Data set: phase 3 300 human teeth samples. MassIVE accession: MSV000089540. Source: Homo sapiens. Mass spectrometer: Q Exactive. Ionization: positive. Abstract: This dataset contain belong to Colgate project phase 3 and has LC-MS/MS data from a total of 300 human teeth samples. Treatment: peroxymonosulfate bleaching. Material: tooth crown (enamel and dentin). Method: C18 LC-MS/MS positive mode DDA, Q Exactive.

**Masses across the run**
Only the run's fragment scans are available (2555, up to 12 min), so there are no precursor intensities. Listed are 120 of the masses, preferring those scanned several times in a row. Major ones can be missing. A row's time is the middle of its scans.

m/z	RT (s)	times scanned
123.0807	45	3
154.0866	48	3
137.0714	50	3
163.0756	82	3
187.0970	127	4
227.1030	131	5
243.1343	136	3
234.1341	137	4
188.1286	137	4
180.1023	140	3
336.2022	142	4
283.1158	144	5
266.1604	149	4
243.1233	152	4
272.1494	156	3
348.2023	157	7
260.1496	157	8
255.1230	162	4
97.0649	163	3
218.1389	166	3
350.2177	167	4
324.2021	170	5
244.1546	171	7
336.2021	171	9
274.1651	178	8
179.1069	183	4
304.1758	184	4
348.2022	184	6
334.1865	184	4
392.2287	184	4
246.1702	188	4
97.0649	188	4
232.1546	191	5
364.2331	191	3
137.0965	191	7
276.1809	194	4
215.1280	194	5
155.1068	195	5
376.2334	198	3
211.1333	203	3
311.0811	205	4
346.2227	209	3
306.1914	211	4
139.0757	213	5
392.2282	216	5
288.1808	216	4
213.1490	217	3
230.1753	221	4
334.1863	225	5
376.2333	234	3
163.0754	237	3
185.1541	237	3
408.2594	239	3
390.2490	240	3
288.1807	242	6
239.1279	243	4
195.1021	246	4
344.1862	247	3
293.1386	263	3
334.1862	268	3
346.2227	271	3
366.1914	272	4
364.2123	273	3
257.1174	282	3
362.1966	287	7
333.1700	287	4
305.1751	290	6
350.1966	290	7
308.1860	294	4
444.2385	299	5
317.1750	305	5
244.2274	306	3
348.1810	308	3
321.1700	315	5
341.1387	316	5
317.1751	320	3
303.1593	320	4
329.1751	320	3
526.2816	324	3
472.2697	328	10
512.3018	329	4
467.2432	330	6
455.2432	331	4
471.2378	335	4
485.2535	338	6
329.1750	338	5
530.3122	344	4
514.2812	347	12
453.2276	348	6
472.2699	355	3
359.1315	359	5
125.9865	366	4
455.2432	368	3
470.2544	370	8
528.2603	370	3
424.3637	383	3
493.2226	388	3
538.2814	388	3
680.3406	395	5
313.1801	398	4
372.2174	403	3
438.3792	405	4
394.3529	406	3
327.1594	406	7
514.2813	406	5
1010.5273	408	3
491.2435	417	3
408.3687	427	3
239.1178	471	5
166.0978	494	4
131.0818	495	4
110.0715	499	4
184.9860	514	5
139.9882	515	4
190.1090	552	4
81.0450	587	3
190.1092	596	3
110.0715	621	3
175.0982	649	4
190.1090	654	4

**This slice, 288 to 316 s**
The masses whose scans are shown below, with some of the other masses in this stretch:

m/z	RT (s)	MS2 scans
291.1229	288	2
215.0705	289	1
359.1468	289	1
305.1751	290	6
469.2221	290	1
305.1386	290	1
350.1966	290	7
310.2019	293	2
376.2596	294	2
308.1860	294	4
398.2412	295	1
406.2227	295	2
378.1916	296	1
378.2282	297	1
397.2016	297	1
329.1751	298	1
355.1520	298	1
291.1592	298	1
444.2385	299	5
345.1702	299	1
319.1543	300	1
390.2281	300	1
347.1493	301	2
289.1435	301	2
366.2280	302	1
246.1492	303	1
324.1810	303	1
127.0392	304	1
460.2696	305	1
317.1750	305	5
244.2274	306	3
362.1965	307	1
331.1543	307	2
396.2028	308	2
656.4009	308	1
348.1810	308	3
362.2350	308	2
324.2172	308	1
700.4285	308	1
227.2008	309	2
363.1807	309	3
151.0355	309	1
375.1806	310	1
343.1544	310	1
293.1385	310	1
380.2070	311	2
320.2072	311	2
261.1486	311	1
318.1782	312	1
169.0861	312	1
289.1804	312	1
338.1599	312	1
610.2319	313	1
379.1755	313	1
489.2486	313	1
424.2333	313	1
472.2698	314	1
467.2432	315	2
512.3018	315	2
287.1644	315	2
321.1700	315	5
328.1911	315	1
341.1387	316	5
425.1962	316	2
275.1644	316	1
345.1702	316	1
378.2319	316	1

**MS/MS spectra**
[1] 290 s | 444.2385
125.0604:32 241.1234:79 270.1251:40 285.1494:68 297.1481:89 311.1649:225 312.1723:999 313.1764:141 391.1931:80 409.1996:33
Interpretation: Ion C25H34NO6+, likely [M+NH4]+ of C25H30O6; structure open. Confidence 0.81.
Peaks: 391.1931 C25H27O4+ | 312.1723 C20H24O3+• | 311.1649 C20H23O3+ | 297.1481 C19H21O3+ | 285.1494 C18H21O3+ | 241.1234 C16H17O2+

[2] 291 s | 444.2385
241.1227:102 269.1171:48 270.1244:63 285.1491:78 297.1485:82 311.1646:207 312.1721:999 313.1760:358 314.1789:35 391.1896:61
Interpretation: Ion C25H34NO6+, likely [M+NH4]+ of C25H30O6; structure open. Confidence 0.80.
Peaks: 391.1896 C25H27O4+ | 312.1721 C20H24O3+• | 311.1646 C20H23O3+ | 297.1485 C19H21O3+ | 285.1491 C18H21O3+ | 269.1171 C17H17O3+ | 241.1227 C16H17O2+

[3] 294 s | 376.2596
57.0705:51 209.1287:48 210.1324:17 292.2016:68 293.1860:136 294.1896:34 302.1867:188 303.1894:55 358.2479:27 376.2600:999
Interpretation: Ion formula C21H34N3O3+; adduct and structure open. Confidence 0.93. Likely class: Benzene and substituted derivatives.
Peaks: 376.2600 C21H34N3O3+ precursor | 302.1867 C17H24N3O2+ | 293.1860 C16H25N2O3+ | 292.2016 C16H26N3O2+ | 209.1287 C11H17N2O2+ | 57.0705 C4H9+

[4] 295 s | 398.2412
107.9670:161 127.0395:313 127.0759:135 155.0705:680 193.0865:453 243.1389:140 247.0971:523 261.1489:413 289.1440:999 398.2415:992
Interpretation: Likely CC(C)(C)C(=O)Nc1cc(NC(=O)C(C)(C)C)cc(NC(=O)C(C)(C)C)c1 (C21H33N3O3, [M+Na]+). Another ion of the same compound would help confirm this. Confidence 0.71.
Peaks: 398.2415 C21H33N3NaO3+ precursor | 261.1489 C16H21O3+ | 243.1389 C16H19O2+ | 193.0865 C11H13O3+ | 155.0705 C8H11O3+ | 127.0759 C7H11O2+ | 127.0395 C6H7O3+

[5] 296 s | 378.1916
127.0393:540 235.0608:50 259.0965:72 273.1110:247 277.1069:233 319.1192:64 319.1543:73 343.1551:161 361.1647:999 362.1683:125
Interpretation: Ion C20H28NO6+, likely [M+NH4]+ of C20H24O6; structure open. Confidence 0.95.
Peaks: 361.1647 C20H25O6+ | 343.1551 C20H23O5+ | 319.1543 C18H23O5+ | 319.1192 C17H19O6+ | 277.1069 C15H17O5+ | 259.0965 C15H15O4+ | 235.0608 C12H11O5+ | 127.0393 C6H7O3+

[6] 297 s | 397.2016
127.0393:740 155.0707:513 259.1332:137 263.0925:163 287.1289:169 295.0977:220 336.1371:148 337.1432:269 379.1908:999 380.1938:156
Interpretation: Tentative composition C24H29O5+. Confidence 0.77.
Peaks: 379.1908 C24H27O4+ | 337.1432 C21H21O4+ | 336.1371 C21H20O4+• | 295.0977 C18H15O4+ | 287.1289 C17H19O4+ | 263.0925 C14H15O5+ | 259.1332 C16H19O3+ | 155.0707 C8H11O3+ | 127.0393 C6H7O3+

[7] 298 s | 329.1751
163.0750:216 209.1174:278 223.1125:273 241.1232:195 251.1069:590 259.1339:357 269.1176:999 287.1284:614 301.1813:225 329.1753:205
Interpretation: Ion formula C20H25O4+; adduct and structure open. Confidence 1.00.
Peaks: 329.1753 C20H25O4+ precursor | 301.1813 C19H25O3+ | 287.1284 C17H19O4+ | 269.1176 C17H17O3+ | 259.1339 C16H19O3+ | 251.1069 C17H15O2+ | 241.1232 C16H17O2+ | 223.1125 C16H15O+ | 209.1174 C12H17O3+ | 163.0750 C10H11O2+

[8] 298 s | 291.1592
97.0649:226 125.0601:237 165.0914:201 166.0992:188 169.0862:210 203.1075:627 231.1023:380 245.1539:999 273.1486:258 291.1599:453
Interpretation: Ion C17H23O4+, likely [M+H]+ of C17H22O4; structure open. Confidence 0.94.
Peaks: 291.1599 C17H23O4+ precursor | 273.1486 C17H21O3+ | 245.1539 C16H21O2+ | 231.1023 C14H15O3+ | 203.1075 C13H15O2+ | 169.0862 C9H13O3+ | 166.0992 C10H14O2+• | 165.0914 C10H13O2+ | 125.0601 C7H9O2+ | 97.0649 C6H9O+

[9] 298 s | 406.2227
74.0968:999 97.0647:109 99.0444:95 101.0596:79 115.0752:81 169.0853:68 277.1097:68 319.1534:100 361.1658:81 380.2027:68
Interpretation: By mass alone: 99.0444 C5H7O2+, 74.0968 C4H12N+.

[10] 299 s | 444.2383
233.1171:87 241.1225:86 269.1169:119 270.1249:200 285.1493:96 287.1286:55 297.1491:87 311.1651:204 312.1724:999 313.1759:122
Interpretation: Ion C25H34NO6+, likely [M+NH4]+ of C25H30O6; structure open. Confidence 0.80.
Peaks: 312.1724 C20H24O3+• | 311.1651 C20H23O3+ | 297.1491 C19H21O3+ | 287.1286 C17H19O4+ | 285.1493 C18H21O3+ | 270.1249 C17H18O3+• | 269.1169 C17H17O3+ | 241.1225 C16H17O2+ | 233.1171 C14H17O3+

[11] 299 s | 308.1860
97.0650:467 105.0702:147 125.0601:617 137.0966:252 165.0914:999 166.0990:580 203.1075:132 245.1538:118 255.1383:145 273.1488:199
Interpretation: Appears at about the same time as scan 8, and together they fit one molecule, C17H22O4, as [M+H]+ there and [M+NH4]+ here. The ion is then C17H26NO4+.
Peaks: 273.1488 C17H21O3+ | 255.1383 C17H19O2+ | 245.1538 C16H21O2+ | 203.1075 C13H15O2+ | 166.0990 C10H14O2+• | 165.0914 C10H13O2+ | 137.0966 C9H13O+ | 125.0601 C7H9O2+ | 105.0702 C8H9+ | 97.0650 C6H9O+

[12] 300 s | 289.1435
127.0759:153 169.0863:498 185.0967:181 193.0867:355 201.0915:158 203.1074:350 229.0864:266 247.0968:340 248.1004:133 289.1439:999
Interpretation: Ion formula C17H21O4+; adduct and structure open. May be an in-source fragment. Confidence 0.99.
Peaks: 289.1439 C17H21O4+ precursor | 247.0968 C14H15O4+ | 229.0864 C14H13O3+ | 203.1074 C13H15O2+ | 201.0915 C13H13O2+ | 193.0867 C11H13O3+ | 185.0967 C13H13O+ | 169.0863 C9H13O3+ | 127.0759 C7H11O2+

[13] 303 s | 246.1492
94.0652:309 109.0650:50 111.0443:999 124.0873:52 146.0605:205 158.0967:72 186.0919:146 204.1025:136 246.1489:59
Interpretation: Ion C15H20NO2+, likely [M+H]+ of C15H19NO2; structure open. Confidence 0.82.
Peaks: 246.1489 C15H20NO2+ precursor | 204.1025 C12H14NO2+ | 186.0919 C12H12NO+ | 158.0967 C11H12N+ | 146.0605 C9H8NO+ | 111.0443 C6H7O2+ | 109.0650 C7H9O+ | 94.0652 C6H8N+

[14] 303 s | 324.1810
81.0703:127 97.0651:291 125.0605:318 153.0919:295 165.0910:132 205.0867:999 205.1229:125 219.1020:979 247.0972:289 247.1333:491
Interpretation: Ion formula C17H26NO5+; adduct and structure open. Confidence 0.98.
Peaks: 247.1333 C15H19O3+ | 247.0972 C14H15O4+ | 219.1020 C13H15O3+ | 205.1229 C13H17O2+ | 205.0867 C12H13O3+ | 165.0910 C10H13O2+ | 153.0919 C9H13O2+ | 125.0605 C7H9O2+ | 97.0651 C6H9O+ | 81.0703 C6H9+

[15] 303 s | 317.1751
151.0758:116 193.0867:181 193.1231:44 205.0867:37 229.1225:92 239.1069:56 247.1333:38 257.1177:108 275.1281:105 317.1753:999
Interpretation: Ion formula C19H25O4+; adduct and structure open. Confidence 1.00.
Peaks: 317.1753 C19H25O4+ precursor | 275.1281 C16H19O4+ | 257.1177 C16H17O3+ | 247.1333 C15H19O3+ | 239.1069 C16H15O2+ | 229.1225 C15H17O2+ | 205.0867 C12H13O3+ | 193.1231 C12H17O2+ | 193.0867 C11H13O3+ | 151.0758 C9H11O2+

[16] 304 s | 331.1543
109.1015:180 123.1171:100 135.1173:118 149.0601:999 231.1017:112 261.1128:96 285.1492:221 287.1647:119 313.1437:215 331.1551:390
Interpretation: Ion formula C19H23O5+; adduct and structure open. Confidence 1.00.
Peaks: 331.1551 C19H23O5+ precursor | 313.1437 C19H21O4+ | 287.1647 C18H23O3+ | 285.1492 C18H21O3+ | 261.1128 C15H17O4+ | 231.1017 C14H15O3+ | 149.0601 C9H9O2+ | 135.1173 C10H15+ | 123.1171 C9H15+ | 109.1015 C8H13+

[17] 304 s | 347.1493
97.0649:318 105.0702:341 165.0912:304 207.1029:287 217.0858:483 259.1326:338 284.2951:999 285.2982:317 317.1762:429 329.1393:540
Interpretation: Ion C19H23O6+, likely [M+H]+ of C19H22O6; structure open. Confidence 0.92.
Candidates, with the chance of each: Abyssomicin C atrop, CC1CC(C)C(=O)C2=C3OC4C(C)CC3(OC2=O)C(C=CC1=O)C4O as [M+H]+: 0.06 | COc1cc(O)c2c(c1)CCCC(O)C(O)C(=O)C=CCC(C)OC2=O as [M+H-H2O]+: 0.05 | Dechlorogreensporone A, COc1cc(O)cc2c1C(=O)OC(C)CCC(=O)CCC=CC(=O)C2 as [M+H]+: 0.04 | C=C(C)C1(O)OC2CC3(C)OC(=CC3=O)C(C)=CC3OC(=O)C1(C)C32 as [M+H]+: 0.03 | other: 0.82
Peaks: 329.1393 C19H21O5+ | 259.1326 C16H19O3+ | 217.0858 C13H13O3+ | 207.1029 C12H15O3+ | 165.0912 C10H13O2+ | 105.0702 C8H9+ | 97.0649 C6H9O+

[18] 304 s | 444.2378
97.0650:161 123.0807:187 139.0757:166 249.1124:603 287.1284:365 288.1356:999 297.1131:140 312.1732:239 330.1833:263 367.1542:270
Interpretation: Ion C25H34NO6+, likely [M+NH4]+ of C25H30O6; structure open. This scan alone may not settle the call. Confidence 0.72.
Peaks: 367.1542 C22H23O5+ | 330.1833 C20H26O4+• | 312.1732 C20H24O3+• | 297.1131 C18H17O4+ | 288.1356 C17H20O4+• | 287.1284 C17H19O4+ | 249.1124 C14H17O4+ | 139.0757 C8H11O2+ | 97.0650 C6H9O+

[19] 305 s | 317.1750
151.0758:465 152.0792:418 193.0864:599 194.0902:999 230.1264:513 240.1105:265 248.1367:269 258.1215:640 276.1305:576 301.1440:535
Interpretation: Ion formula C19H25O4+; adduct and structure open. This scan alone may not settle the call. Some main peaks are unassigned, so the spectrum may be mixed.

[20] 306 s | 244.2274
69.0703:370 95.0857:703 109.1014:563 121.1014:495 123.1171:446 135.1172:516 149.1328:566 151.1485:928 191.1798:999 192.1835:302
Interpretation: Ion formula C14H30NO2+; adduct and structure open. Confidence 1.00.
Peaks: 191.1798 C14H23+ | 151.1485 C11H19+ | 149.1328 C11H17+ | 123.1171 C9H15+ | 121.1014 C9H13+ | 109.1014 C8H13+ | 95.0857 C7H11+ | 69.0703 C5H9+

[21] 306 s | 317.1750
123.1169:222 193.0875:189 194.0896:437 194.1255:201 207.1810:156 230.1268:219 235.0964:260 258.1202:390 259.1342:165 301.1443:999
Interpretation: Ion formula C19H25O4+; adduct and structure open. This scan alone may not settle the call.

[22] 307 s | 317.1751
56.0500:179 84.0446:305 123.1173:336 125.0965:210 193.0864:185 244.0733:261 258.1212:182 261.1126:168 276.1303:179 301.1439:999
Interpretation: Tentative composition C19H25O4+. Confidence 0.89.
Peaks: 301.1439 C18H21O4+ | 261.1126 C15H17O4+ | 193.0864 C11H13O3+ | 125.0965 C8H13O+ | 123.1173 C9H15+

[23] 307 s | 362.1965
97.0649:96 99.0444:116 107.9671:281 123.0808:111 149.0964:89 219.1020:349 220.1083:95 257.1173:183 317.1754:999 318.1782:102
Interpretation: Tentative composition C20H28NO5+. Confidence 0.81.
Peaks: 317.1754 C19H25O4+ | 257.1173 C16H17O3+ | 219.1020 C13H15O3+ | 149.0964 C10H13O+ | 99.0444 C5H7O2+ | 97.0649 C6H9O+

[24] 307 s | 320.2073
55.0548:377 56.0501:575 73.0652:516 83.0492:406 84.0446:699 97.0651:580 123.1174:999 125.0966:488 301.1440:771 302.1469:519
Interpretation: Ion formula C15H30NO6+; adduct and structure open. Confidence 0.94.
Peaks: 125.0966 C8H13O+ | 123.1174 C9H15+ | 97.0651 C6H9O+ | 83.0492 C5H7O+ | 73.0652 C4H9O+ | 55.0548 C4H7+

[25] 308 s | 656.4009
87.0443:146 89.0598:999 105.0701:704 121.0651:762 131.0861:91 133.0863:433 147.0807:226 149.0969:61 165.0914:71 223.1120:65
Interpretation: Ion C34H58NO11+, likely [M+NH4]+ of C34H54O11; structure open. Confidence 0.96.
Candidates for C34H54O11 [M+NH4]+, with the chance of each: CC(c1ccccc1)c1ccc(OCCOCCOCCOCCOCCOCCOCCOCCOCCOCCO)cc1 (in silico): 0.08 | CC(c1ccccc1)c1ccccc1OCCOCCOCCOCCOCCOCCOCCOCCOCCOCCO (in silico): 0.03 | other: 0.89
Peaks: 223.1120 C16H15O+ | 165.0914 C10H13O2+ | 149.0969 C10H13O+ | 147.0807 C10H11O+ | 133.0863 C6H13O3+ | 131.0861 C10H11+ | 121.0651 C8H9O+ | 105.0701 C8H9+ | 89.0598 C4H9O2+ | 87.0443 C4H7O2+

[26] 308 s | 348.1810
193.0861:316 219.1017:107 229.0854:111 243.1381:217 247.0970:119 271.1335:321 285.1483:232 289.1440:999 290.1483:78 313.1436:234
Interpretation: Ion formula C19H26NO5+; adduct and structure open. Confidence 0.95.
Peaks: 313.1436 C19H21O4+ | 289.1440 C17H21O4+ | 285.1483 C18H21O3+ | 271.1335 C17H19O3+ | 247.0970 C14H15O4+ | 243.1381 C16H19O2+ | 229.0854 C14H13O3+ | 219.1017 C13H15O3+ | 193.0861 C11H13O3+

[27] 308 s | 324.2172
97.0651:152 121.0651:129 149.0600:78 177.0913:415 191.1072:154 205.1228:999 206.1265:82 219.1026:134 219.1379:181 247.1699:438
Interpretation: Ion C18H30NO4+, likely [M+NH4]+ of C18H26O4; structure open. Confidence 0.90.
Peaks: 247.1699 C16H23O2+ | 219.1379 C14H19O2+ | 205.1228 C13H17O2+ | 191.1072 C12H15O2+ | 177.0913 C11H13O2+ | 149.0600 C9H9O2+ | 121.0651 C8H9O+ | 97.0651 C6H9O+

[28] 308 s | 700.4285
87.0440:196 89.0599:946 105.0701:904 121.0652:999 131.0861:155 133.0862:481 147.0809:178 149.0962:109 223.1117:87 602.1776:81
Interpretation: Ion C36H62NO12+, likely [M+NH4]+ of C36H58O12; structure open. Confidence 0.93.
Peaks: 223.1117 C16H15O+ | 149.0962 C10H13O+ | 147.0809 C10H11O+ | 133.0862 C6H13O3+ | 131.0861 C10H11+ | 121.0652 C8H9O+ | 105.0701 C8H9+ | 89.0599 C4H9O2+ | 87.0440 C4H7O2+

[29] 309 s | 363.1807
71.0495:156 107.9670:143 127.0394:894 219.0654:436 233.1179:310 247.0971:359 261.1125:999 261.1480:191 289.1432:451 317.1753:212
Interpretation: Ion C20H27O6+, likely [M+H]+ of C20H26O6; structure open. Confidence 0.84.
Peaks: 317.1753 C19H25O4+ | 289.1432 C17H21O4+ | 261.1480 C16H21O3+ | 261.1125 C15H17O4+ | 247.0971 C14H15O4+ | 233.1179 C14H17O3+ | 219.0654 C12H11O4+ | 127.0394 C6H7O3+ | 71.0495 C4H7O+

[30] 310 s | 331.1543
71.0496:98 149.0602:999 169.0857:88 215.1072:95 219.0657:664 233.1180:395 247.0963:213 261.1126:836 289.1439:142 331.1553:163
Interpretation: Ion formula C19H23O5+; adduct and structure open. Confidence 0.99.
Peaks: 331.1553 C19H23O5+ precursor | 289.1439 C17H21O4+ | 261.1126 C15H17O4+ | 247.0963 C14H15O4+ | 233.1180 C14H17O3+ | 219.0657 C12H11O4+ | 215.1072 C14H15O2+ | 169.0857 C9H13O3+ | 149.0602 C9H9O2+ | 71.0496 C4H7O+

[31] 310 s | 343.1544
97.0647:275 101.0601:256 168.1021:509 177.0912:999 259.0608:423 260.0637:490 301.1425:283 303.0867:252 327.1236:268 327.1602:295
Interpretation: Ion formula C20H23O5+; adduct and structure open. Confidence 0.94.
Peaks: 327.1236 C19H19O5+ | 259.0608 C14H11O5+ | 177.0912 C11H13O2+ | 101.0601 C5H9O2+ | 97.0647 C6H9O+

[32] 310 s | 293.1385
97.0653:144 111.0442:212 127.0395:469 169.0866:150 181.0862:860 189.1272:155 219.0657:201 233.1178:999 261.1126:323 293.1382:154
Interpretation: Ion formula C16H21O5+; adduct and structure open. Confidence 0.97.
Peaks: 293.1382 C16H21O5+ precursor | 261.1126 C15H17O4+ | 233.1178 C14H17O3+ | 219.0657 C12H11O4+ | 189.1272 C13H17O+ | 181.0862 C10H13O3+ | 169.0866 C9H13O3+ | 127.0395 C6H7O3+ | 111.0442 C6H7O2+ | 97.0653 C6H9O+

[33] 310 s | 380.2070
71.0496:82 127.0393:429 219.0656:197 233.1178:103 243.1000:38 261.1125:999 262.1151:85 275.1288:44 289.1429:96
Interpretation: Comes out with scan 29, and together they fit one molecule, C20H26O6, as [M+H]+ there and [M+NH4]+ here. The ion is then C20H30NO6+.
Peaks: 289.1429 C17H21O4+ | 275.1288 C16H19O4+ | 261.1125 C15H17O4+ | 233.1178 C14H17O3+ | 219.0656 C12H11O4+ | 127.0393 C6H7O3+ | 71.0496 C4H7O+

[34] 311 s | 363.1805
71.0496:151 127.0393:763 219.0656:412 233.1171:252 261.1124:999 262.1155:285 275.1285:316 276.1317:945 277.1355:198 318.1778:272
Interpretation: Ion C20H27O6+, likely [M+H]+ of C20H26O6; structure open. Confidence 0.96.
Peaks: 275.1285 C16H19O4+ | 261.1124 C15H17O4+ | 233.1171 C14H17O3+ | 219.0656 C12H11O4+ | 127.0393 C6H7O3+ | 71.0496 C4H7O+

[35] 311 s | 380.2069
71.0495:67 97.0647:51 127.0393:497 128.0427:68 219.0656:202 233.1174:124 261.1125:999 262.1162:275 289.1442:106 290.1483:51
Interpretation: Appears at about the same time as scan 29, and together they fit one molecule, C20H26O6, as [M+H]+ there and [M+NH4]+ here. So this ion is probably C20H30NO6+.
Peaks: 289.1442 C17H21O4+ | 261.1125 C15H17O4+ | 233.1174 C14H17O3+ | 219.0656 C12H11O4+ | 127.0393 C6H7O3+ | 97.0647 C6H9O+ | 71.0495 C4H7O+

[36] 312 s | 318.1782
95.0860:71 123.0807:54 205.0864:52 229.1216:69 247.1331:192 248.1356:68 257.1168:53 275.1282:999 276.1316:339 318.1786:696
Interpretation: Ion C19H25O4+, likely [M+H]+ of C19H24O4; structure open. What was isolated is the M+1 isotope of that ion. Confidence 0.91.

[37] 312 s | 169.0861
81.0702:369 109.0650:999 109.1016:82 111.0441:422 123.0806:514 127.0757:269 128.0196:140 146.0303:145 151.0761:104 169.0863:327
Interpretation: Ion formula C9H13O3+; adduct and structure open. Confidence 1.00.
Peaks: 169.0863 C9H13O3+ precursor | 151.0761 C9H11O2+ | 127.0757 C7H11O2+ | 111.0441 C6H7O2+ | 109.0650 C7H9O+ | 81.0702 C6H9+

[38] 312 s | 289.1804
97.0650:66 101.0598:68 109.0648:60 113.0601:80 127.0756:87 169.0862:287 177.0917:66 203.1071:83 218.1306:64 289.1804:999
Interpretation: Ion formula C18H25O3+; adduct and structure open. Confidence 0.95.
Peaks: 289.1804 C18H25O3+ precursor | 218.1306 C14H18O2+• | 203.1071 C13H15O2+ | 177.0917 C11H13O2+ | 169.0862 C9H13O3+ | 127.0756 C7H11O2+ | 113.0601 C6H9O2+ | 109.0648 C7H9O+ | 101.0598 C5H9O2+ | 97.0650 C6H9O+

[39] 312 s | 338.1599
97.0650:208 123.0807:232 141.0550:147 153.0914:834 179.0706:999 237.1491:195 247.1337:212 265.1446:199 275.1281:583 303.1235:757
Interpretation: Ion C17H24NO6+, likely [M+NH4]+ of C17H20O6; structure open. Confidence 0.95.
Peaks: 303.1235 C17H19O5+ | 275.1281 C16H19O4+ | 265.1446 C15H21O4+ | 247.1337 C15H19O3+ | 237.1491 C14H21O3+ | 179.0706 C10H11O3+ | 153.0914 C9H13O2+ | 141.0550 C7H9O3+ | 97.0650 C6H9O+

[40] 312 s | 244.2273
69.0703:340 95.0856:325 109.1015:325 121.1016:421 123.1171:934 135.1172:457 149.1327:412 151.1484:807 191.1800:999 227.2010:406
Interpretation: Ion formula C14H30NO2+; adduct and structure open. Confidence 1.00.
Peaks: 227.2010 C14H27O2+ | 191.1800 C14H23+ | 151.1484 C11H19+ | 149.1327 C11H17+ | 123.1171 C9H15+ | 121.1016 C9H13+ | 109.1015 C8H13+ | 95.0856 C7H11+ | 69.0703 C5H9+

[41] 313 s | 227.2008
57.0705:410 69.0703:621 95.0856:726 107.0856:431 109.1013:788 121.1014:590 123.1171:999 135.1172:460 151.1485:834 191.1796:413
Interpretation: Ion formula C14H27O2+; adduct and structure open. Confidence 1.00.
Peaks: 191.1796 C14H23+ | 151.1485 C11H19+ | 123.1171 C9H15+ | 121.1014 C9H13+ | 109.1013 C8H13+ | 107.0856 C8H11+ | 95.0856 C7H11+ | 69.0703 C5H9+ | 57.0705 C4H9+

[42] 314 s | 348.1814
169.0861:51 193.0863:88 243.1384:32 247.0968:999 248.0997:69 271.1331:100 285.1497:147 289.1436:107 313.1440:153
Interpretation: Ion C19H26NO5+, likely [M+NH4]+ of C19H22O5; structure open. Confidence 0.98.
Peaks: 313.1440 C19H21O4+ | 289.1436 C17H21O4+ | 285.1497 C18H21O3+ | 271.1331 C17H19O3+ | 247.0968 C14H15O4+ | 193.0863 C11H13O3+ | 169.0861 C9H13O3+

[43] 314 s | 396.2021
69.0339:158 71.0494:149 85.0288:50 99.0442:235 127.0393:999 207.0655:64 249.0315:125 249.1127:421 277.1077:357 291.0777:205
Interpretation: Ion C20H30NO7+, likely [M+NH4]+ of C20H26O7; structure open. Confidence 0.96.
Peaks: 277.1077 C15H17O5+ | 249.1127 C14H17O4+ | 207.0655 C11H11O4+ | 127.0393 C6H7O3+ | 99.0442 C5H7O2+ | 85.0288 C4H5O2+ | 71.0494 C4H7O+ | 69.0339 C4H5O+

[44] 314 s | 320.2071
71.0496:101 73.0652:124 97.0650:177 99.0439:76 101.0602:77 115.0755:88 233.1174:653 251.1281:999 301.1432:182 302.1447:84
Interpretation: Tentative composition C15H30NO6+. Some main peaks are unassigned, so the spectrum may be mixed.

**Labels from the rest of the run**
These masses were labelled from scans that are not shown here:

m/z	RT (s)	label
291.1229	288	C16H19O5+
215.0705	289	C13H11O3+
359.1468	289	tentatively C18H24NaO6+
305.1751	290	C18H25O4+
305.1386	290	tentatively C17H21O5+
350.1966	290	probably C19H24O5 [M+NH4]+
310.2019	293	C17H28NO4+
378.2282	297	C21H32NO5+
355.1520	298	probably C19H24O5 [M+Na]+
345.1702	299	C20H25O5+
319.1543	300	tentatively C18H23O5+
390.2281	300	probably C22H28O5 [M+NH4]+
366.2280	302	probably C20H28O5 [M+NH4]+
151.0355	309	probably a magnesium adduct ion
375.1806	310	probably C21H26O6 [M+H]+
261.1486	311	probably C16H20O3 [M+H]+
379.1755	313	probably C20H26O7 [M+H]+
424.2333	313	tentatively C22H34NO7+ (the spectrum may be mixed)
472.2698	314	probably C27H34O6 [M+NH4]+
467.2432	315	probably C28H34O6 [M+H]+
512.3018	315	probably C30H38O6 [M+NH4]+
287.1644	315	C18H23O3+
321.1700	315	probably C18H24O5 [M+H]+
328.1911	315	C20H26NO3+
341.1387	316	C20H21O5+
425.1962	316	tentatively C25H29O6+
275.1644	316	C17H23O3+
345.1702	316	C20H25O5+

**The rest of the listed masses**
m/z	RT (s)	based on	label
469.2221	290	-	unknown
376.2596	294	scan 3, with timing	probably [M+H]+ of the molecule that gives 398.2412 (C21H33N3O3), usually a lab contaminant
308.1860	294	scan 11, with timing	probably [M+NH4]+ of the molecule that gives 291.1592 (C17H22O4)
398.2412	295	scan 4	likely CC(C)(C)C(=O)Nc1cc(NC(=O)C(C)(C)C)cc(NC(=O)C(C)(C)C)c1, C21H33N3O3 [M+Na]+, usually a lab contaminant
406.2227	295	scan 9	unknown
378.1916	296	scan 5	probably C20H24O6 [M+NH4]+
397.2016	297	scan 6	tentatively C24H29O5+
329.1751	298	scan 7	C20H25O4+
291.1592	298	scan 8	probably C17H22O4 [M+H]+
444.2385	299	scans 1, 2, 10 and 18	probably C25H30O6 [M+NH4]+
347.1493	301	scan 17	probably C19H22O6 [M+H]+
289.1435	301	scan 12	C17H21O4+
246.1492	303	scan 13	probably C15H19NO2 [M+H]+
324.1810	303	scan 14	C17H26NO5+
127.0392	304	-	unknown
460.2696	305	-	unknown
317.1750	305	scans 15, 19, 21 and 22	C19H25O4+
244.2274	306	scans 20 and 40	C14H30NO2+
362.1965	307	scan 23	tentatively C20H28NO5+
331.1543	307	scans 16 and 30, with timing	probably [M+H]+ of the molecule that gives 348.1810 (C19H22O5)
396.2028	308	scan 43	probably C20H26O7 [M+NH4]+
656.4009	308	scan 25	probably C34H54O11 [M+NH4]+
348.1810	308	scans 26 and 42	probably C19H22O5 [M+NH4]+
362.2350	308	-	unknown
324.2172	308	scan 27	probably C18H26O4 [M+NH4]+
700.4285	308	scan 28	probably C36H58O12 [M+NH4]+
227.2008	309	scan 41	C14H27O2+
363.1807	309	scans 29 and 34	probably C20H26O6 [M+H]+
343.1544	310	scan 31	C20H23O5+
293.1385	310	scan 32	C16H21O5+
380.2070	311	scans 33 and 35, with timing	probably [M+NH4]+ of the molecule that gives 363.1807 (C20H26O6)
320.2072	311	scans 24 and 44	C15H30NO6+
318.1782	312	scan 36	perhaps an isotope peak of C19H25O4+
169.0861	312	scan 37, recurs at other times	C9H13O3+ (perhaps background, or a peak's tail)
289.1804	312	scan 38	C18H25O3+
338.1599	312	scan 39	probably C17H20O6 [M+NH4]+
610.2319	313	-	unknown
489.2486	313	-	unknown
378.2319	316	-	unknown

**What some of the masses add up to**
- At 295 s, 2 masses probably come from one molecule, likely CC(C)(C)C(=O)Nc1cc(NC(=O)C(C)(C)C)cc(NC(=O)C(C)(C)C)c1 (C21H33N3O3), usually a lab contaminant: 398.2412 [M+Na]+ and 376.2596 [M+H]+.
- At 298 s, 2 masses probably come from one molecule, C17H22O4: 291.1592 [M+H]+ and 308.1860 [M+NH4]+.
- At 308 s, 2 masses probably come from one molecule, C19H22O5: 348.1810 [M+NH4]+ and 331.1543 [M+H]+.
- At 309 s, 2 masses probably come from one molecule, C20H26O6: 363.1807 [M+H]+ and 380.2070 [M+NH4]+.